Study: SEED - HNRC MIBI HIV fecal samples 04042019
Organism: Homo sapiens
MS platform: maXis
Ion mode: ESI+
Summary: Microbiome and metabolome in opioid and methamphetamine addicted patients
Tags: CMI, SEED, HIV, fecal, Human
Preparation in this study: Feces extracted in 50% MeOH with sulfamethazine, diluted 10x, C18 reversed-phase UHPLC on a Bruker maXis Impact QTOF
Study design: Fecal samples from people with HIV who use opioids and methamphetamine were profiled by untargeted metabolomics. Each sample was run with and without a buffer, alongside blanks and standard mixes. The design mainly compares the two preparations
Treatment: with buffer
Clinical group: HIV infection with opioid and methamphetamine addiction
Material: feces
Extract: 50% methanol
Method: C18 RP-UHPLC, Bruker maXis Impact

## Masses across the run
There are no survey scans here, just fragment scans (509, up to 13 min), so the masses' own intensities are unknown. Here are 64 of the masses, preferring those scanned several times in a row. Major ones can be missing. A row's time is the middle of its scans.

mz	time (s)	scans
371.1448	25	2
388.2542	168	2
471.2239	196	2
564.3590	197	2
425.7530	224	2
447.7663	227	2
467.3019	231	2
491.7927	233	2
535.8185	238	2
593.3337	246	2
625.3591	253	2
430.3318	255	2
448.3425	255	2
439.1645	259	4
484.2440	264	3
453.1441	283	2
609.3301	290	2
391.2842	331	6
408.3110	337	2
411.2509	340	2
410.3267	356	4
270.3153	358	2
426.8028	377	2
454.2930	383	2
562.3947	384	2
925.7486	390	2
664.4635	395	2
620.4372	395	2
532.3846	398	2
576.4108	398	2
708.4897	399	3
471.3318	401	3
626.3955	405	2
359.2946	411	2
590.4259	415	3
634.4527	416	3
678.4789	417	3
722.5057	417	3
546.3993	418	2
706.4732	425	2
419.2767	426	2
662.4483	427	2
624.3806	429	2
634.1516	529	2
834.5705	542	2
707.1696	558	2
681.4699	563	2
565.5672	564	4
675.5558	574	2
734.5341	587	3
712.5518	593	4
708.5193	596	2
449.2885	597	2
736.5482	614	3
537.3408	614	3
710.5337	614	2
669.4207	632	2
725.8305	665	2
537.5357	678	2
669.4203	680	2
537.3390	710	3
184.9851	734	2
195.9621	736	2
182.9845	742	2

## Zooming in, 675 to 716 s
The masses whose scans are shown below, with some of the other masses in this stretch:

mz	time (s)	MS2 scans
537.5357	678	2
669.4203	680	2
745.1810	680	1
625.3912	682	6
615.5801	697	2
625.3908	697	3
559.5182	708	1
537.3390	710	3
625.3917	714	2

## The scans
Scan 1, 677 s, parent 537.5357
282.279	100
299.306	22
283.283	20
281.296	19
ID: Tentatively N-[2-(hexadecanoylamino)ethyl]hexadecanamide, CCCCCCCCCCCCCCCC(=O)NCCNC(=O)CCCCCCCCCCCCCCC or a related isomer (C34H68N2O2, [M+H]+).
Assigned peaks: 282.279 C18H36NO+

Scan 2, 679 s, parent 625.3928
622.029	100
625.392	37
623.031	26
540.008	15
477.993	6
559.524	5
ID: Ion formula probably C32H58NaO10+. Another ion of the same compound would help confirm this. Much of the strong signal is not assigned to this ion.

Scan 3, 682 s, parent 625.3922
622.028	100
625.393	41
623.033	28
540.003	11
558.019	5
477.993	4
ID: Ion formula C32H58NaO10+; adduct and structure open. Another ion of the same compound would help confirm this. Much of the strong signal is not assigned to this ion.

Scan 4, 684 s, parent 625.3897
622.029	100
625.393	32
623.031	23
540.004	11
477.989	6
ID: Ion formula probably C32H58NaO10+. Another ion of the same compound would help confirm this. Much of the strong signal is not assigned to this ion.

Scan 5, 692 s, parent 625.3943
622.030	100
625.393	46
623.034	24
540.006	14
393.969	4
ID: Ion formula probably C32H58NaO10+. Another ion of the same compound would help confirm this. Much of the strong signal is not assigned to this ion.

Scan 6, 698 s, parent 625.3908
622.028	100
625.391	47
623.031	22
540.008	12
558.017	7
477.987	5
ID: Ion formula probably C32H58NaO10+. Another ion of the same compound would help confirm this. Much of the strong signal is not assigned to this ion.

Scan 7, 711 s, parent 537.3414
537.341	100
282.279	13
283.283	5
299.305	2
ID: Ion formula probably C30H49O8+. This scan alone may not settle the call.

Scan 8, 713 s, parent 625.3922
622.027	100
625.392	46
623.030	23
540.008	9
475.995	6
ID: Ion formula C32H58NaO10+; adduct and structure open. Another ion of the same compound would help confirm this. Much of the strong signal is not assigned to this ion.

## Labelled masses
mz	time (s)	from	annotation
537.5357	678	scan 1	tentatively N-[2-(hexadecanoylamino)ethyl]hexadecanamide or an isomer, C34H68N2O2 [M+H]+, usually a lab contaminant
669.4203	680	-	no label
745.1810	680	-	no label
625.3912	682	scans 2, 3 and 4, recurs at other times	tentatively C32H58NaO10+ (the spectrum may be mixed) (perhaps background, or a peak's tail)
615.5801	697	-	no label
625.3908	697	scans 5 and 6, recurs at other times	tentatively C32H58NaO10+ (the spectrum may be mixed) (perhaps background, or a peak's tail)
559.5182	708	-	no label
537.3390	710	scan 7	tentatively C30H49O8+
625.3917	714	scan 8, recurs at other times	probably C32H58NaO10+ (the spectrum may be mixed) (perhaps background, or a peak's tail)